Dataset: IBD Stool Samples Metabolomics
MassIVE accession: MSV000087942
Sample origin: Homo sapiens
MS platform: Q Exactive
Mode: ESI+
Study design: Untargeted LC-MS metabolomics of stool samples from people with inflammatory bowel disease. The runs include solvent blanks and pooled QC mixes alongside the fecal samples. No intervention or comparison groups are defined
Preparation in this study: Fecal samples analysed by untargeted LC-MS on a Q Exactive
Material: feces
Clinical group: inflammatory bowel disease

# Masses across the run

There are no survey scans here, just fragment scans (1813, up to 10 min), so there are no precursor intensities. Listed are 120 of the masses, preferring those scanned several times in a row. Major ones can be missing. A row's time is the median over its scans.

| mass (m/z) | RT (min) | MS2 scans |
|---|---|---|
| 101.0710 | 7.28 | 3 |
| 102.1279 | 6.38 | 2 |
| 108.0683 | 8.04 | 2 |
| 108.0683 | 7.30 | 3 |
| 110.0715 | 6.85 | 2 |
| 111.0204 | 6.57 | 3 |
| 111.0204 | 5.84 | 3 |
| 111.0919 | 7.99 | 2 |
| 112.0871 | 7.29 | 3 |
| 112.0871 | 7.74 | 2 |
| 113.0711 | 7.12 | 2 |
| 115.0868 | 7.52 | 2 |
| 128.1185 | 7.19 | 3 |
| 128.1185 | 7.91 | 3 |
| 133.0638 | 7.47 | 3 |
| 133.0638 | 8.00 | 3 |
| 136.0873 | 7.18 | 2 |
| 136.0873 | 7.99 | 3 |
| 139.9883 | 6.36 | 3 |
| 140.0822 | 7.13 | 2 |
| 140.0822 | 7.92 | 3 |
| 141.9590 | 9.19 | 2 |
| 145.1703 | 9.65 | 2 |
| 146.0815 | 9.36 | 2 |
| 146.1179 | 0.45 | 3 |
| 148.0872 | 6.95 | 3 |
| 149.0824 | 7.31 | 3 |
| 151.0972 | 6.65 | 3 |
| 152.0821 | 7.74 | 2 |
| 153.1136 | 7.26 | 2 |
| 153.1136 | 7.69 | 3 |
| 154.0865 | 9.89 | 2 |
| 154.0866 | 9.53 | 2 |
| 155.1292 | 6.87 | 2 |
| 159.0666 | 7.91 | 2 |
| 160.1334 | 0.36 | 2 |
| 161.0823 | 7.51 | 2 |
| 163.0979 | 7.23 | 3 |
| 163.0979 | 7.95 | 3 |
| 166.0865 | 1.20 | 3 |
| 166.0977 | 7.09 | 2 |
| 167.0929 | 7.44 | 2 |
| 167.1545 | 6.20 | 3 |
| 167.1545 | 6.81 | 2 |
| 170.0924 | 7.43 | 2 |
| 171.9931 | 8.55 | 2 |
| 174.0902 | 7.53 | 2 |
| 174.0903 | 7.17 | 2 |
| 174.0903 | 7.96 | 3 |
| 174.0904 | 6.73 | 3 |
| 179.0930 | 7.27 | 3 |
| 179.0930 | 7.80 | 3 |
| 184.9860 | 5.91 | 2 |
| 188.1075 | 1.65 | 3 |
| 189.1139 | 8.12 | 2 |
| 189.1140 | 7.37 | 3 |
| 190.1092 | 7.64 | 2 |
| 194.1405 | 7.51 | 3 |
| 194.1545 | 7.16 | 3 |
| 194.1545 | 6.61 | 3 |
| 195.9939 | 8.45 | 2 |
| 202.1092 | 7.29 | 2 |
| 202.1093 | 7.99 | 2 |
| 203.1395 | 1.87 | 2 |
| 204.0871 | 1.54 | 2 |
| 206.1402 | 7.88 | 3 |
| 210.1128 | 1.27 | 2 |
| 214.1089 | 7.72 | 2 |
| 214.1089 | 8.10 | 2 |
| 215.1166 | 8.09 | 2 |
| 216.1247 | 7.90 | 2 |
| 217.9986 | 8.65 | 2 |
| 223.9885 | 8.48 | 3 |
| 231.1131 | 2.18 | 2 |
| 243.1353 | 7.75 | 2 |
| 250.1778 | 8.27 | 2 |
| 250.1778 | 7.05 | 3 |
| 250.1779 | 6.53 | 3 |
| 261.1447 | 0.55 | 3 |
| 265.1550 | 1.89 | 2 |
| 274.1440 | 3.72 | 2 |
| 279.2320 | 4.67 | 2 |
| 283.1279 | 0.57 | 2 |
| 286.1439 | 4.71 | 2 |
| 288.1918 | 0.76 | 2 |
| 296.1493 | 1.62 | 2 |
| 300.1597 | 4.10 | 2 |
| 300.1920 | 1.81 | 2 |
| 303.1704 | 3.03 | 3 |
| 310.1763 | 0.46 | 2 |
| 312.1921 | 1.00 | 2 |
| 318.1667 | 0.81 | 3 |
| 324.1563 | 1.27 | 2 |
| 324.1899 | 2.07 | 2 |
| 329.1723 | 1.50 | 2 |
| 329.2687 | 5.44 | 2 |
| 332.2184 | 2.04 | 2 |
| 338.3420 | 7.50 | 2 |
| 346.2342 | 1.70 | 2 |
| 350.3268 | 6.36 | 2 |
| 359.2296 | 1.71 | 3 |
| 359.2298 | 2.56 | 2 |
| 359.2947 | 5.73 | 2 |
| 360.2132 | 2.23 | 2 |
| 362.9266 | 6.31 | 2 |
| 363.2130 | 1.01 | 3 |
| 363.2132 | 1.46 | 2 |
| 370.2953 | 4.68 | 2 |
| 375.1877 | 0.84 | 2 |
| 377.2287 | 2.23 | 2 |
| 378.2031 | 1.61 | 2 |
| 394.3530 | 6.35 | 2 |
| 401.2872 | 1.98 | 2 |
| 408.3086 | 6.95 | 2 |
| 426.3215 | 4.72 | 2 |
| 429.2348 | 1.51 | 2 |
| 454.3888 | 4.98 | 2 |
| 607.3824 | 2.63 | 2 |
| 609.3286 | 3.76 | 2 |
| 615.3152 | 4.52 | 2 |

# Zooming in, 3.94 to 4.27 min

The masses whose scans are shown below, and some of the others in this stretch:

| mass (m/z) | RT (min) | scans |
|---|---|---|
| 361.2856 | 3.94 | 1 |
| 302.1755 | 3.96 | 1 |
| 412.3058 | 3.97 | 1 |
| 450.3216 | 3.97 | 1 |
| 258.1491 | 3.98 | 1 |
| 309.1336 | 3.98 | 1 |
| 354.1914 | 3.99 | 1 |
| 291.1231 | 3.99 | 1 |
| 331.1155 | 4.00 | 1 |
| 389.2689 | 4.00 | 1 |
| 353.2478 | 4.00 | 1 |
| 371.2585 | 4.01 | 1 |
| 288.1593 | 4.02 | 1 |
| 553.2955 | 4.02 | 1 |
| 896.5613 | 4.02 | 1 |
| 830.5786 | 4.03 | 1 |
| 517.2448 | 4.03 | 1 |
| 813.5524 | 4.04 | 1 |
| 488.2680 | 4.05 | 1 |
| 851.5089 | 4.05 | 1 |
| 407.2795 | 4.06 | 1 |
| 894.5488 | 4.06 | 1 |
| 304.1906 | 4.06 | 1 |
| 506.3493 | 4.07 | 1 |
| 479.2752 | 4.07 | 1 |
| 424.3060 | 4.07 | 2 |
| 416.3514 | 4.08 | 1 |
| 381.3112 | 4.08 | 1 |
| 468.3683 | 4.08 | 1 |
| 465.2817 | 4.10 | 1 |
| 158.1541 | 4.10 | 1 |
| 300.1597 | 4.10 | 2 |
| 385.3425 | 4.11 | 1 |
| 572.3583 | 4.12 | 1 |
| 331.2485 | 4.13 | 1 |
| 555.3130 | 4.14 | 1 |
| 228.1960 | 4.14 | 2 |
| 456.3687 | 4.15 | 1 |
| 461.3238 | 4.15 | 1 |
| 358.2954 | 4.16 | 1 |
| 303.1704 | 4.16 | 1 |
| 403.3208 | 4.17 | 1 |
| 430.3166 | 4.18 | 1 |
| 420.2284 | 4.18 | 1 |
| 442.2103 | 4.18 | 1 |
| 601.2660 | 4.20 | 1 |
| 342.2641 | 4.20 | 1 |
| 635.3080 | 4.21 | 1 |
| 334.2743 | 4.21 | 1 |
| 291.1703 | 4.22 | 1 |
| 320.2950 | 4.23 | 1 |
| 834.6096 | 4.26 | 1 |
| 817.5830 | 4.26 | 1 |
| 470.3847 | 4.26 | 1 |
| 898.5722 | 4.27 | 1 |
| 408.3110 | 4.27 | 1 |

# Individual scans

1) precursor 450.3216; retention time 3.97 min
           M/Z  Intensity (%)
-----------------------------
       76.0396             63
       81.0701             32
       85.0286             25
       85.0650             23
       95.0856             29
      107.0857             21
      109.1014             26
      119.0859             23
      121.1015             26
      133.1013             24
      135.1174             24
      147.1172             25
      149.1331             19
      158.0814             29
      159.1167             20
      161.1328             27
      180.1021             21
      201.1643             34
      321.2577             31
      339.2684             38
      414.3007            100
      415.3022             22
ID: Tentative: Glycoursodeoxycholic acid (C26H43NO5, [M+H]+), CC(CCC(=O)NCC(=O)O)C1CCC2C3C(O)CC4CC(O)CCC4(C)C3CCC12C, or a close isomer. Alternative with the same formula: glycodeoxycholic acid (CC(CCC(=O)NCC(=O)O)C1CCC2C3CCC4CC(O)CCC4(C)C3CC(O)C12C).
Annotated peaks: 414.3007 = C26H40NO3+ loss of 2 H2O; 339.2684 = C24H35O+; 321.2577 = C24H33+; 201.1643 = C15H21+; 161.1328 = C12H17+; 159.1167 = C12H15+; 158.0814 = C7H12NO3+; 149.1331 = C11H17+; 147.1172 = C11H15+; 135.1174 = C10H15+; 133.1013 = C10H13+; 121.1015 = C9H13+; 119.0859 = C9H11+; 109.1014 = C8H13+; 107.0857 = C8H11+; 95.0856 = C7H11+; 85.0650 = C5H9O+; 81.0701 = C6H9+; 76.0396 = C2H6NO2+

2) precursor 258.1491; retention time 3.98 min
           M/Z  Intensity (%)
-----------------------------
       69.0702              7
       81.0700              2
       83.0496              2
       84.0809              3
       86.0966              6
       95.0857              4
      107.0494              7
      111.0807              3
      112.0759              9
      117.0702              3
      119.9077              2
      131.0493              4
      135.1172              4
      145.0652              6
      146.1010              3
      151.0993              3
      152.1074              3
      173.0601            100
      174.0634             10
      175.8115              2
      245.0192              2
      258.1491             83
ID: The ion is C16H20NO2+.
Annotated peaks: 258.1491 = precursor; 173.0601 = C11H9O2+ loss of C5H11N; 145.0652 = C10H9O+; 135.1172 = C10H15+; 112.0759 = C6H10NO+; 107.0494 = C7H7O+; 95.0857 = C7H11+; 86.0966 = C5H12N+; 69.0702 = C5H9+

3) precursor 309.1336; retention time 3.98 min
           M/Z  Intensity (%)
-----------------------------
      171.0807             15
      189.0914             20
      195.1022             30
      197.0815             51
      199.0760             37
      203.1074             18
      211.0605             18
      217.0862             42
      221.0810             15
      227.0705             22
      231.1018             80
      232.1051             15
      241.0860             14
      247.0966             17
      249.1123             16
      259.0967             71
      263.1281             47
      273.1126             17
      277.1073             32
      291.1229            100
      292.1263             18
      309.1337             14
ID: Ion C16H21O6+, likely [M+H]+ of C16H20O6; structure open.
Annotated peaks: 309.1337 = precursor; 291.1229 = C16H19O5+ loss of H2O; 277.1073 = C15H17O5+ loss of CH4O; 273.1126 = C16H17O4+ loss of 2 H2O; 263.1281 = C15H19O4+ loss of CH2O2; 259.0967 = C15H15O4+; 249.1123 = C14H17O4+ loss of C2H4O2; 247.0966 = C14H15O4+ loss of C2H6O2; 241.0860 = C15H13O3+; 231.1018 = C14H15O3+ loss of C2H6O3; 227.0705 = C14H11O3+; 221.0810 = C12H13O4+ loss of C4H8O2; 217.0862 = C13H13O3+ loss of C3H8O3; 211.0605 = C10H11O5+ loss of C6H10O; 203.1074 = C13H15O2+; 199.0760 = C13H11O2+; 197.0815 = C10H13O4+; 195.1022 = C11H15O3+; 189.0914 = C12H13O2+; 171.0807 = C12H11O+

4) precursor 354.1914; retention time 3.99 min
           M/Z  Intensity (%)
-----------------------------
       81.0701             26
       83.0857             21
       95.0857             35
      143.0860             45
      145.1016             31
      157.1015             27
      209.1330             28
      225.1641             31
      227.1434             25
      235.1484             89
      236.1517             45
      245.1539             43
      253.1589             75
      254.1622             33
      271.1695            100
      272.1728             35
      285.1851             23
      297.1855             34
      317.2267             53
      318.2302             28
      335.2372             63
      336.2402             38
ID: By mass alone: 157.1015 C12H13+, 145.1016 C11H13+, 143.0860 C11H11+, 95.0857 C7H11+, 83.0857 C6H11+, 81.0701 C6H9+. Ranked ion formulas (unconfirmed): C18H28NO6+ 0.09.

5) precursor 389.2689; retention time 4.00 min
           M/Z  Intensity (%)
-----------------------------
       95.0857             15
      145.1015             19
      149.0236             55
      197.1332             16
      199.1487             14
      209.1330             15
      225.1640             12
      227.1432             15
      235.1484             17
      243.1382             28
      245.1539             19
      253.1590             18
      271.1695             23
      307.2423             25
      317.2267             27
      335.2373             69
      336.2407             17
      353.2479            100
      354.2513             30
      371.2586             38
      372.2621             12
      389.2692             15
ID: The ion is C24H37O4+.
Annotated peaks: 389.2692 = precursor; 371.2586 = C24H35O3+ loss of H2O; 353.2479 = C24H33O2+ loss of 2 H2O; 335.2373 = C24H31O+ loss of 3 H2O; 317.2267 = C24H29+; 307.2423 = C23H31+; 271.1695 = C18H23O2+; 245.1539 = C16H21O2+; 243.1382 = C16H19O2+; 227.1432 = C16H19O+; 225.1640 = C17H21+; 209.1330 = C16H17+; 199.1487 = C15H19+; 197.1332 = C15H17+; 149.0236 = C8H5O3+; 145.1015 = C11H13+; 95.0857 = C7H11+

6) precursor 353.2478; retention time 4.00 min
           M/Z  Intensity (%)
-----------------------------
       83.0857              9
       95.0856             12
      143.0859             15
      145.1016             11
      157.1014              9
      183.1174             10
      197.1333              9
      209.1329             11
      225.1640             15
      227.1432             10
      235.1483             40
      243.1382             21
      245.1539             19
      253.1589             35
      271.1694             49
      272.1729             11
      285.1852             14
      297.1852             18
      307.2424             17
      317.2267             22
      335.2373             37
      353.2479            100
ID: The ion is C24H33O2+.
Annotated peaks: 353.2479 = precursor; 335.2373 = C24H31O+ loss of H2O; 317.2267 = C24H29+ loss of 2 H2O; 307.2424 = C23H31+ loss of CH2O2; 297.1852 = C20H25O2+ loss of C4H8; 285.1852 = C19H25O2+ loss of C5H8; 271.1694 = C18H23O2+ loss of C6H10; 253.1589 = C18H21O+; 245.1539 = C16H21O2+; 243.1382 = C16H19O2+; 235.1483 = C18H19+; 227.1432 = C16H19O+; 225.1640 = C17H21+; 209.1329 = C16H17+; 197.1333 = C15H17+; 183.1174 = C14H15+; 157.1014 = C12H13+; 145.1016 = C11H13+; 143.0859 = C11H11+; 95.0856 = C7H11+; 83.0857 = C6H11+

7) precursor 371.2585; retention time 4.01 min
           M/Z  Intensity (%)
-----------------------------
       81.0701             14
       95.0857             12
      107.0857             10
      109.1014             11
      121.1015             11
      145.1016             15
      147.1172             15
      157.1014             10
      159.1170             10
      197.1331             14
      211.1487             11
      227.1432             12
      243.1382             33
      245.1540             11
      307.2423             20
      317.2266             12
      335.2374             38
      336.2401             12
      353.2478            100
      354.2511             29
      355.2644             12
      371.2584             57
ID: The ion is C24H35O3+. Class: Steroids and steroid derivatives.
Annotated peaks: 371.2584 = precursor; 353.2478 = C24H33O2+ loss of H2O; 335.2374 = C24H31O+ loss of 2 H2O; 317.2266 = C24H29+ loss of 3 H2O; 307.2423 = C23H31+ loss of CH2O2 + H2O; 245.1540 = C16H21O2+; 243.1382 = C16H19O2+; 227.1432 = C16H19O+; 211.1487 = C16H19+; 197.1331 = C15H17+; 159.1170 = C12H15+; 157.1014 = C12H13+; 147.1172 = C11H15+; 145.1016 = C11H13+; 121.1015 = C9H13+; 109.1014 = C8H13+; 107.0857 = C8H11+; 95.0857 = C7H11+; 81.0701 = C6H9+

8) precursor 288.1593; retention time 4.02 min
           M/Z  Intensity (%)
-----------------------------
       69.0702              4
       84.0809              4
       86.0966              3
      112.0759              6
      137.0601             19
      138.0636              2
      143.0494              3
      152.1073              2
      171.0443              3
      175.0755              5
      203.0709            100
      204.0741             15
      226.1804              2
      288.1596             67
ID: The ion is C17H22NO3+. Class: Phenols.
Annotated peaks: 288.1596 = precursor; 203.0709 = C12H11O3+ loss of C5H11N; 175.0755 = C11H11O2+; 137.0601 = C8H9O2+; 112.0759 = C6H10NO+; 84.0809 = C5H10N+

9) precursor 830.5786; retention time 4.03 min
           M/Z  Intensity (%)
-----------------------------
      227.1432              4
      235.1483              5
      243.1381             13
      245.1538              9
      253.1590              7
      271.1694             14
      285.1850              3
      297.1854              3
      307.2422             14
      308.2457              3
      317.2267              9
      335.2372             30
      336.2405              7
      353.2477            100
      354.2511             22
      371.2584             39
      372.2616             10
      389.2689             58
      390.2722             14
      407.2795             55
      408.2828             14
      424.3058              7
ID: Tentatively 3-alpha-7-beta-12-keto, CC(CCC(=O)O)C1CCC2C3C(O)CC4CC(O)CCC4(C)C3CC(=O)C12C (C24H38O5, [2M+NH4]+). Class: Steroids and steroid derivatives. Another ion of the same compound would help confirm this.
Annotated peaks: 424.3058 = C24H42NO5+; 407.2795 = C24H39O5+; 389.2689 = C24H37O4+; 371.2584 = C24H35O3+; 353.2477 = C24H33O2+; 335.2372 = C24H31O+; 317.2267 = C24H29+; 307.2422 = C23H31+; 271.1694 = C18H23O2+; 253.1590 = C18H21O+; 245.1538 = C16H21O2+; 243.1381 = C16H19O2+; 235.1483 = C18H19+

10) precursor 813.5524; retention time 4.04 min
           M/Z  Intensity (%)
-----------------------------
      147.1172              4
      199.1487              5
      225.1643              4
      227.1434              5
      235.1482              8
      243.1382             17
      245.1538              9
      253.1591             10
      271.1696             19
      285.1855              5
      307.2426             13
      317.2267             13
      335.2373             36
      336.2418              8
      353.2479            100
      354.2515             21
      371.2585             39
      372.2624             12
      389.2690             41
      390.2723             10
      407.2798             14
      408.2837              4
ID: Comes out with scan 9, and together they fit one molecule, C24H38O5, as [2M+NH4]+ there and [2M+H]+ here. So this ion is probably C48H77O10+.
Annotated peaks: 407.2798 = C24H39O5+; 389.2690 = C24H37O4+; 371.2585 = C24H35O3+; 353.2479 = C24H33O2+; 335.2373 = C24H31O+; 317.2267 = C24H29+; 307.2426 = C23H31+; 285.1855 = C19H25O2+; 271.1696 = C18H23O2+; 253.1591 = C18H21O+; 245.1538 = C16H21O2+; 243.1382 = C16H19O2+; 235.1482 = C18H19+; 227.1434 = C16H19O+; 225.1643 = C17H21+; 199.1487 = C15H19+; 147.1172 = C11H15+

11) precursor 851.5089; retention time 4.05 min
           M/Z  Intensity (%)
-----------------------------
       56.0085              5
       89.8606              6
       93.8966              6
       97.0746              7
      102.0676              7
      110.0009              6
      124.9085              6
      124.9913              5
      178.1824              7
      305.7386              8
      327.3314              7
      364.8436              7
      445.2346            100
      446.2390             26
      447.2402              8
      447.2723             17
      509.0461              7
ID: Elutes with scan 9, and the two masses fit one molecule, C24H38O5, as [2M+NH4]+ there and [2M+K]+ here. The ion is then C48H76KO10+.
Annotated peaks: 447.2723 = C21H44KO7+; 445.2346 = C24H38KO5+

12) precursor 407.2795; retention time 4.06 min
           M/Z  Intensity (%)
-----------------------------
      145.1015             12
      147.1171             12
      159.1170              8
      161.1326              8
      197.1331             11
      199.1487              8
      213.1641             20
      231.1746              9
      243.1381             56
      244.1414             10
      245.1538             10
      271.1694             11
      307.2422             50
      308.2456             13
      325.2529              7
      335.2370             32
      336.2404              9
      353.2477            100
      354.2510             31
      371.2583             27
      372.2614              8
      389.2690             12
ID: Elutes with scan 9, and together they fit one molecule, C24H38O5, as [2M+NH4]+ there and [M+H]+ here. Putatively 3-alpha-7-beta-12-keto (C24H38O5, [M+H]+): CC(CCC(=O)O)C1CCC2C3C(O)CC4CC(O)CCC4(C)C3CC(=O)C12C.
Annotated peaks: 389.2690 = C24H37O4+ loss of H2O; 371.2583 = C24H35O3+ loss of 2 H2O; 353.2477 = C24H33O2+ loss of 3 H2O; 335.2370 = C24H31O+; 325.2529 = C23H33O+; 307.2422 = C23H31+; 245.1538 = C16H21O2+; 231.1746 = C16H23O+; 213.1641 = C16H21+; 199.1487 = C15H19+; 197.1331 = C15H17+; 161.1326 = C12H17+; 159.1170 = C12H15+; 147.1171 = C11H15+; 145.1015 = C11H13+

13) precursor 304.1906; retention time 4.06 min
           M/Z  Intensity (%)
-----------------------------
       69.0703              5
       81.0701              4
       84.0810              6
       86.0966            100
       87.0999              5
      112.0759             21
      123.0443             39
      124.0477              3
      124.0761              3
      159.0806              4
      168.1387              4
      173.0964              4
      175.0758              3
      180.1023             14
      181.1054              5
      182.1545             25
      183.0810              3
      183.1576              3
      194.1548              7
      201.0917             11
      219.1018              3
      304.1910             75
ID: The ion is C18H26NO3+.
Annotated peaks: 304.1910 = precursor; 201.0917 = C13H13O2+; 194.1548 = C12H20NO+; 182.1545 = C11H20NO+; 180.1023 = C10H14NO2+; 173.0964 = C12H13O+; 168.1387 = C10H18NO+; 159.0806 = C11H11O+; 123.0443 = C7H7O2+; 112.0759 = C6H10NO+; 86.0966 = C5H12N+; 84.0810 = C5H10N+; 69.0703 = C5H9+

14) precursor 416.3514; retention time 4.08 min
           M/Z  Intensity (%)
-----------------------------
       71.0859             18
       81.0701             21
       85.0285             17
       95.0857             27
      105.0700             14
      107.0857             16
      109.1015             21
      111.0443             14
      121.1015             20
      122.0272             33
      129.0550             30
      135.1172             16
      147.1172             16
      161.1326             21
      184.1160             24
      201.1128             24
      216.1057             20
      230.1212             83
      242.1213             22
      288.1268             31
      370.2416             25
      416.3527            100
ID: The ion is C27H46NO2+.
Annotated peaks: 416.3527 = precursor; 161.1326 = C12H17+; 147.1172 = C11H15+; 135.1172 = C10H15+; 121.1015 = C9H13+; 111.0443 = C6H7O2+; 109.1015 = C8H13+; 107.0857 = C8H11+; 105.0700 = C8H9+; 95.0857 = C7H11+; 85.0285 = C4H5O2+; 81.0701 = C6H9+; 71.0859 = C5H11+

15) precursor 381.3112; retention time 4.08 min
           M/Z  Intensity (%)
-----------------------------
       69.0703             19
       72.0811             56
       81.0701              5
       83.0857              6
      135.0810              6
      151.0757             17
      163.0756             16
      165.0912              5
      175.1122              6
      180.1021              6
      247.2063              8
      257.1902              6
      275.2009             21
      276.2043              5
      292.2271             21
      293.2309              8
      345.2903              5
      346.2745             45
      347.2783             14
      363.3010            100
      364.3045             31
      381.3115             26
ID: Ion C22H41N2O3+, likely [M+H]+ of C22H40N2O3; structure open.
Annotated peaks: 381.3115 = precursor; 363.3010 = C22H39N2O2+ loss of H2O; 346.2745 = C22H36NO2+ loss of H2O + NH3; 345.2903 = C22H37N2O+ loss of 2 H2O; 292.2271 = C18H30NO2+ loss of C4H11NO; 247.2063 = C17H27O+; 180.1021 = C10H14NO2+; 175.1122 = C12H15O+; 165.0912 = C10H13O2+; 163.0756 = C10H11O2+; 151.0757 = C9H11O2+; 135.0810 = C9H11O+; 83.0857 = C6H11+; 81.0701 = C6H9+; 72.0811 = C4H10N+; 69.0703 = C5H9+

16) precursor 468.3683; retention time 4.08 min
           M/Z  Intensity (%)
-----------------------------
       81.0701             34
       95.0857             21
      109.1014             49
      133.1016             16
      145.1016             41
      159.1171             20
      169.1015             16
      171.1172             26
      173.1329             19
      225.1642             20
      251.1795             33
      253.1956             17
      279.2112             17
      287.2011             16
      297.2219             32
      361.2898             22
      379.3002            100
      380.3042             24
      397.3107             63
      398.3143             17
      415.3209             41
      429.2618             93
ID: Ion C27H50NO5+, likely [M+NH4]+ of C27H46O5; structure open.
Annotated peaks: 415.3209 = C27H43O3+ loss of 2 H2O + NH3; 397.3107 = C27H41O2+; 379.3002 = C27H39O+; 253.1956 = C19H25+; 251.1795 = C19H23+; 225.1642 = C17H21+; 173.1329 = C13H17+; 171.1172 = C13H15+; 169.1015 = C13H13+; 159.1171 = C12H15+; 145.1016 = C11H13+; 133.1016 = C10H13+; 109.1014 = C8H13+; 95.0857 = C7H11+; 81.0701 = C6H9+

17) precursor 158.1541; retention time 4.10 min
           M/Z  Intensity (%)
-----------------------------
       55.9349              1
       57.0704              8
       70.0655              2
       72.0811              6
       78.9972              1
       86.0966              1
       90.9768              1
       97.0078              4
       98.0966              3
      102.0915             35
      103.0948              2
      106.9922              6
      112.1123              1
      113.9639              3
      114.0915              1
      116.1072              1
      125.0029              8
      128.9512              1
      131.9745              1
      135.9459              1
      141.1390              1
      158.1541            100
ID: The ion is C9H20NO+.
Annotated peaks: 158.1541 = precursor; 102.0915 = C5H12NO+ loss of C4H8; 98.0966 = C6H12N+ loss of C3H8O; 72.0811 = C4H10N+ loss of C5H10O; 70.0655 = C4H8N+ loss of C5H12O; 57.0704 = C4H9+

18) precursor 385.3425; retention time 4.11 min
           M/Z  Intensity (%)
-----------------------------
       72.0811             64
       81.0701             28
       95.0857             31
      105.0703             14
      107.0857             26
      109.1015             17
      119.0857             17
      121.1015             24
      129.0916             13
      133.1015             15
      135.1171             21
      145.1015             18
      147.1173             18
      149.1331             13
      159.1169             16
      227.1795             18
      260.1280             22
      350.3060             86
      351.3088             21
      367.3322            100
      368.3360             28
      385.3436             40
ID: Ion C22H45N2O3+, likely [M+H]+ of C22H44N2O3; structure open.
Annotated peaks: 385.3436 = precursor; 367.3322 = C22H43N2O2+ loss of H2O; 350.3060 = C22H40NO2+ loss of H2O + NH3; 159.1169 = C12H15+; 149.1331 = C11H17+; 147.1173 = C11H15+; 145.1015 = C11H13+; 135.1171 = C10H15+; 133.1015 = C10H13+; 129.0916 = C7H13O2+; 121.1015 = C9H13+; 119.0857 = C9H11+; 109.1015 = C8H13+; 107.0857 = C8H11+; 105.0703 = C8H9+; 95.0857 = C7H11+; 81.0701 = C6H9+; 72.0811 = C4H10N+

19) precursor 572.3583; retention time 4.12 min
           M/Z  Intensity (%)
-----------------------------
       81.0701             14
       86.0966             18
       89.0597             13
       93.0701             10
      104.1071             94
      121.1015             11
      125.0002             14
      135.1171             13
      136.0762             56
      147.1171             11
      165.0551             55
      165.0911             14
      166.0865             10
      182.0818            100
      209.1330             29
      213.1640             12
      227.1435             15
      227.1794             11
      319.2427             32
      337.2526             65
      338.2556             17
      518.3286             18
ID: [M+H]+ of C33H49NO7; probably Tyr-CA, CC(CCC(=O)NC(Cc1ccc(O)cc1)C(=O)O)C1CCC2C3C(O)CC4CC(O)CCC4(C)C3CC(O)C12C or a near isomer. Class: Steroids and steroid derivatives.
Chance of each structure for C33H49NO7 [M+H]+: Tyr-CA, CC(CCC(=O)NC(Cc1ccc(O)cc1)C(=O)O)C1CCC2C3C(O)CC4CC(O)CCC4(C)C3CC(O)C12C: 0.34; something else: 0.66
Annotated peaks: 518.3286 = C33H44NO4+ loss of 3 H2O; 337.2526 = C24H33O+; 319.2427 = C24H31+; 227.1794 = C17H23+; 227.1435 = C16H19O+; 213.1640 = C16H21+; 209.1330 = C16H17+; 182.0818 = C9H12NO3+; 166.0865 = C9H12NO2+; 165.0911 = C10H13O2+; 165.0551 = C9H9O3+; 147.1171 = C11H15+; 136.0762 = C8H10NO+; 135.1171 = C10H15+; 121.1015 = C9H13+; 104.1071 = C5H14NO+; 93.0701 = C7H9+; 86.0966 = C5H12N+; 81.0701 = C6H9+

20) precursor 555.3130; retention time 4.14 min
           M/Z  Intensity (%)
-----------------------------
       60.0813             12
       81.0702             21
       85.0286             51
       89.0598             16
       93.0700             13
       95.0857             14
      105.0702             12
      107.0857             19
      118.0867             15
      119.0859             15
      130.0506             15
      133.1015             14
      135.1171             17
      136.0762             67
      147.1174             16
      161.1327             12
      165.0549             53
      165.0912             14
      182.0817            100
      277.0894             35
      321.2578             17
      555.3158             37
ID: By mass alone: 161.1327 C12H17+, 147.1174 C11H15+, 136.0762 C8H10NO+, 135.1171 C10H15+, 133.1015 C10H13+, 130.0506 C5H8NO3+, 119.0859 C9H11+, 118.0867 C5H12NO2+, 107.0857 C8H11+, 105.0702 C8H9+, 95.0857 C7H11+, 93.0700 C7H9+, 89.0598 C4H9O2+, 85.0286 C4H5O2+, 81.0702 C6H9+, 60.0813 C3H10N+.

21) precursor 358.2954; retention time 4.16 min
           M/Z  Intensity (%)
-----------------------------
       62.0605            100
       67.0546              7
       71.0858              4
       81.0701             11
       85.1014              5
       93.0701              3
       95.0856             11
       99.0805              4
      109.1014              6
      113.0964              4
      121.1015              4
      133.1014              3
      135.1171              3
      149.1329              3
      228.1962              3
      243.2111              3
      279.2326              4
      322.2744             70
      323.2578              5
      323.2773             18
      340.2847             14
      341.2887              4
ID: The ion is C20H40NO4+.
Annotated peaks: 340.2847 = C20H38NO3+ loss of H2O; 323.2578 = C20H35O3+ loss of H2O + NH3; 322.2744 = C20H36NO2+ loss of 2 H2O; 113.0964 = C7H13O+; 109.1014 = C8H13+; 99.0805 = C6H11O+; 95.0856 = C7H11+; 85.1014 = C6H13+; 81.0701 = C6H9+; 71.0858 = C5H11+; 67.0546 = C5H7+; 62.0605 = C2H8NO+

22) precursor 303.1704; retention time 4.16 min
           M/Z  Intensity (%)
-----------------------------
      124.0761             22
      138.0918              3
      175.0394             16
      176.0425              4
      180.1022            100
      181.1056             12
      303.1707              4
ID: Tentative composition C17H23N2O3+.
Annotated peaks: 303.1707 = precursor; 180.1022 = C10H14NO2+; 175.0394 = C10H7O3+; 124.0761 = C7H10NO+

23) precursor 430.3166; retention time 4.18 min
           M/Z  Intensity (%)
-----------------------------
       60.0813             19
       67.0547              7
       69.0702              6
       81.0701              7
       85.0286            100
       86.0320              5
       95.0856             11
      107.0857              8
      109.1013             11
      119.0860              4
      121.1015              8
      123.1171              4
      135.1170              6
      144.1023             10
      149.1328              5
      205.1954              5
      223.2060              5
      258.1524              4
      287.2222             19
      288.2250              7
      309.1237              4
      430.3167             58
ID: acylcarnitine; CAR 16:1;O2; C23H43NO6; [M+H]+.
Annotated peaks: 430.3167 = precursor; 287.2222 = C16H31O4+; 223.2060 = C15H27O+; 205.1954 = C15H25+; 149.1328 = C11H17+; 144.1023 = C7H14NO2+; 135.1170 = C10H15+; 123.1171 = C9H15+; 121.1015 = C9H13+; 119.0860 = C9H11+; 109.1013 = C8H13+; 107.0857 = C8H11+; 95.0856 = C7H11+; 85.0286 = C4H5O2+; 81.0701 = C6H9+; 69.0702 = C5H9+; 67.0547 = C5H7+; 60.0813 = C3H10N+

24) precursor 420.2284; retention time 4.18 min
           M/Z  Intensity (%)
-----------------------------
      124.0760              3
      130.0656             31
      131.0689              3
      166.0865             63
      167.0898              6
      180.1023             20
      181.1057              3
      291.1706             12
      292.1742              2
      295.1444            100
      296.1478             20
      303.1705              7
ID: Tentative composition C25H30N3O3+.
Annotated peaks: 303.1705 = C17H23N2O3+; 295.1444 = C18H19N2O2+; 291.1706 = C16H23N2O3+; 180.1023 = C10H14NO2+; 166.0865 = C9H12NO2+; 130.0656 = C9H8N+

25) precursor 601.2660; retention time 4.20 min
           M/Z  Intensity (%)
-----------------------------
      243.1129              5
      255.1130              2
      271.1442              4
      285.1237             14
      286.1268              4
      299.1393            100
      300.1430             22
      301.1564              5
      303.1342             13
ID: The ion is C33H37N4O7+.
Annotated peaks: 303.1342 = C16H19N2O4+; 299.1393 = C17H19N2O3+; 285.1237 = C16H17N2O3+; 271.1442 = C16H19N2O2+; 243.1129 = C14H15N2O2+

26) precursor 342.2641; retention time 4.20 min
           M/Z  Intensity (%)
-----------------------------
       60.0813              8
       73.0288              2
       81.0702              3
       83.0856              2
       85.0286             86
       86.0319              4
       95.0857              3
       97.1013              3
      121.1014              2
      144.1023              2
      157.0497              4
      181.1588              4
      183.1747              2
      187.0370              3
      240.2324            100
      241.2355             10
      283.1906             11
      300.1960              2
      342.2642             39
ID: CAR 12:1, C19H35NO4, [M+H]+; acylcarnitine by its class-specific fragments.
Annotated peaks: 342.2642 = precursor; 283.1906 = C16H27O4+ loss of C3H9N; 240.2324 = C15H30NO+; 157.0497 = C7H9O4+; 85.0286 = C4H5O2+; 60.0813 = C3H10N+

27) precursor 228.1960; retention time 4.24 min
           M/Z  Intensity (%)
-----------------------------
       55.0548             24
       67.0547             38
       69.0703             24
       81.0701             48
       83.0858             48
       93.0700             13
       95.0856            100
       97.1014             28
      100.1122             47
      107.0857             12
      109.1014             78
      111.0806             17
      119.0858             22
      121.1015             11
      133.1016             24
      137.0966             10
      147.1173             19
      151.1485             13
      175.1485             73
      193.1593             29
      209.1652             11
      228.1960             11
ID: The ion is C13H26NO2+. Class: Fatty Acyls.
Annotated peaks: 228.1960 = precursor; 193.1593 = C13H21O+ loss of H2O + NH3; 175.1485 = C13H19+ loss of 2 H2O + NH3; 151.1485 = C11H19+ loss of C2H7NO2; 147.1173 = C11H15+; 133.1016 = C10H13+; 121.1015 = C9H13+; 119.0858 = C9H11+; 111.0806 = C7H11O+; 109.1014 = C8H13+; 107.0857 = C8H11+; 100.1122 = C6H14N+; 97.1014 = C7H13+; 95.0856 = C7H11+; 93.0700 = C7H9+; 83.0858 = C6H11+; 81.0701 = C6H9+; 69.0703 = C5H9+; 67.0547 = C5H7+; 55.0548 = C4H7+

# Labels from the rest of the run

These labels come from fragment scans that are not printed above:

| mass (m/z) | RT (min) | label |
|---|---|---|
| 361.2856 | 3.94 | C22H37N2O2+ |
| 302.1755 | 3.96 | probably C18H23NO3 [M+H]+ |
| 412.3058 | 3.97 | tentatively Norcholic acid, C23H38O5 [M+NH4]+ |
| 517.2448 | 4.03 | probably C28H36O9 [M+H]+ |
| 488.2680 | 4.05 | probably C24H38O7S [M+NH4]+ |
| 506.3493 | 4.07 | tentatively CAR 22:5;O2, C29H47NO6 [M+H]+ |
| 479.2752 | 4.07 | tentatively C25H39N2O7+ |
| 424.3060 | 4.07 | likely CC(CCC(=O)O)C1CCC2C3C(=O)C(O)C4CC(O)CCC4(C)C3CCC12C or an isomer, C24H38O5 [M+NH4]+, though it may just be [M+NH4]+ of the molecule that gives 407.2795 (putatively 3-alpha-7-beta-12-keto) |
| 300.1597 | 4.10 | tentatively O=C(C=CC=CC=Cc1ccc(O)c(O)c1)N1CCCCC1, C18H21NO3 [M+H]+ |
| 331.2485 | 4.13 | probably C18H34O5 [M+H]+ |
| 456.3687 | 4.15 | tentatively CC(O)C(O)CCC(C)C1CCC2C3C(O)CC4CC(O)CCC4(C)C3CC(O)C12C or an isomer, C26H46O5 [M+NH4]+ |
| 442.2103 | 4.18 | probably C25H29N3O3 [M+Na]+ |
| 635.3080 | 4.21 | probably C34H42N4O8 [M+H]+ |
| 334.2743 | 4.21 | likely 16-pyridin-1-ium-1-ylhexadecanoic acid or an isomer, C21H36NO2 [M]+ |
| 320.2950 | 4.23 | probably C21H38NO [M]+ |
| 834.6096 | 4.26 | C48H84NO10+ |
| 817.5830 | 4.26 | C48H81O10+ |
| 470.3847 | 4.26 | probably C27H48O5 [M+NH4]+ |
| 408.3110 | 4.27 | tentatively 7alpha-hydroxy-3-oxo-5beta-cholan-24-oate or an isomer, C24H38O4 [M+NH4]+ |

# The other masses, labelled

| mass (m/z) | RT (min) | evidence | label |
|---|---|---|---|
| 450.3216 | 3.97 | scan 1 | tentatively Glycoursodeoxycholic acid or an isomer, C26H43NO5 [M+H]+ |
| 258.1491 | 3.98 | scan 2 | C16H20NO2+ |
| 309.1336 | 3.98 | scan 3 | probably C16H20O6 [M+H]+ |
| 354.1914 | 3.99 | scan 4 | no label |
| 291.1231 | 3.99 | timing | probably [M+H-H2O]+ of the molecule that gives 309.1336 (C16H20O6) |
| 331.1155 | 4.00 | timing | probably [M+Na]+ of the molecule that gives 309.1336 (C16H20O6) |
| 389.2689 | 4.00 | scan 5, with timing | probably [M+H-H2O]+ of the molecule that gives 407.2795 (putatively 3-alpha-7-beta-12-keto) |
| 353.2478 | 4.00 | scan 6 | C24H33O2+ |
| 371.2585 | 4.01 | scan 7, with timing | probably [M+H-2H2O]+ of the molecule that gives 407.2795 (putatively 3-alpha-7-beta-12-keto) |
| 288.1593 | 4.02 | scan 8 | C17H22NO3+ |
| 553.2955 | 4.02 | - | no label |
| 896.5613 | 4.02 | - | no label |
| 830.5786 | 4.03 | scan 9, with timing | probably [2M+NH4]+ of the molecule that gives 407.2795 (putatively 3-alpha-7-beta-12-keto) |
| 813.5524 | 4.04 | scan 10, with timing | probably [2M+H]+ of the molecule that gives 407.2795 (putatively 3-alpha-7-beta-12-keto) |
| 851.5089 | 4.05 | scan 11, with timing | probably [2M+K]+ of the molecule that gives 407.2795 (putatively 3-alpha-7-beta-12-keto) |
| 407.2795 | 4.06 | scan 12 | putatively 3-alpha-7-beta-12-keto, C24H38O5 [M+H]+ |
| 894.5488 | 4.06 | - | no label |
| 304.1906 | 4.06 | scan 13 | C18H26NO3+ |
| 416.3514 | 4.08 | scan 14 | C27H46NO2+ |
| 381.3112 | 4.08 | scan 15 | probably C22H40N2O3 [M+H]+ |
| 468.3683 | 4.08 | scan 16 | probably C27H46O5 [M+NH4]+ |
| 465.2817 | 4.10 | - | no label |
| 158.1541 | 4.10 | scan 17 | C9H20NO+ |
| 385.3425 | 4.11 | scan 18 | probably C22H44N2O3 [M+H]+ |
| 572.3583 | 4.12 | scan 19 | likely Tyr-CA or an isomer, C33H49NO7 [M+H]+ |
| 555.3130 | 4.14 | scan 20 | no label |
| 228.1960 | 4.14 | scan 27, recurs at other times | C13H26NO2+ (perhaps background, or a peak's tail) |
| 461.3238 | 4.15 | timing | probably [M+Na]+ of the molecule that gives 456.3687 (C26H46O5) |
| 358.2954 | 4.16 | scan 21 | C20H40NO4+ |
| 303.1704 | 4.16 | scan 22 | tentatively C17H23N2O3+ |
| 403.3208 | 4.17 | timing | probably [M+H-2H2O]+ of the molecule that gives 456.3687 (C26H46O5) |
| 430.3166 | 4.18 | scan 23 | CAR 16:1;O2, C23H43NO6 [M+H]+ |
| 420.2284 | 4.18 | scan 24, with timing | probably [M+H]+ of the molecule that gives 442.2103 (C25H29N3O3) |
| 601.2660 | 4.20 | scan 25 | C33H37N4O7+ |
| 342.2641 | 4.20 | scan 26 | CAR 12:1, C19H35NO4 [M+H]+ |
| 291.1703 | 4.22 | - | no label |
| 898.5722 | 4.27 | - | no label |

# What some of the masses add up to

- At 3.98 min, 3 masses probably come from one molecule, C16H20O6: 309.1336 [M+H]+, 331.1155 [M+Na]+ and 291.1231 [M+H-H2O]+.
- At 4.06 min, 6 masses probably come from one molecule, putatively 3-alpha-7-beta-12-keto (C24H38O5): 407.2795 [M+H]+, 389.2689 [M+H-H2O]+, 371.2585 [M+H-2H2O]+, 813.5524 [2M+H]+, 830.5786 [2M+NH4]+ and 851.5089 [2M+K]+.
- At 4.15 min, 3 masses probably come from one molecule, tentatively CC(O)C(O)CCC(C)C1CCC2C3C(O)CC4CC(O)CCC4(C)C3CC(O)C12C or an isomer (C26H46O5): 456.3687 [M+NH4]+, 461.3238 [M+Na]+ and 403.3208 [M+H-2H2O]+.
- At 4.18 min, 2 masses probably come from one molecule, C25H29N3O3: 442.2103 [M+Na]+ and 420.2284 [M+H]+.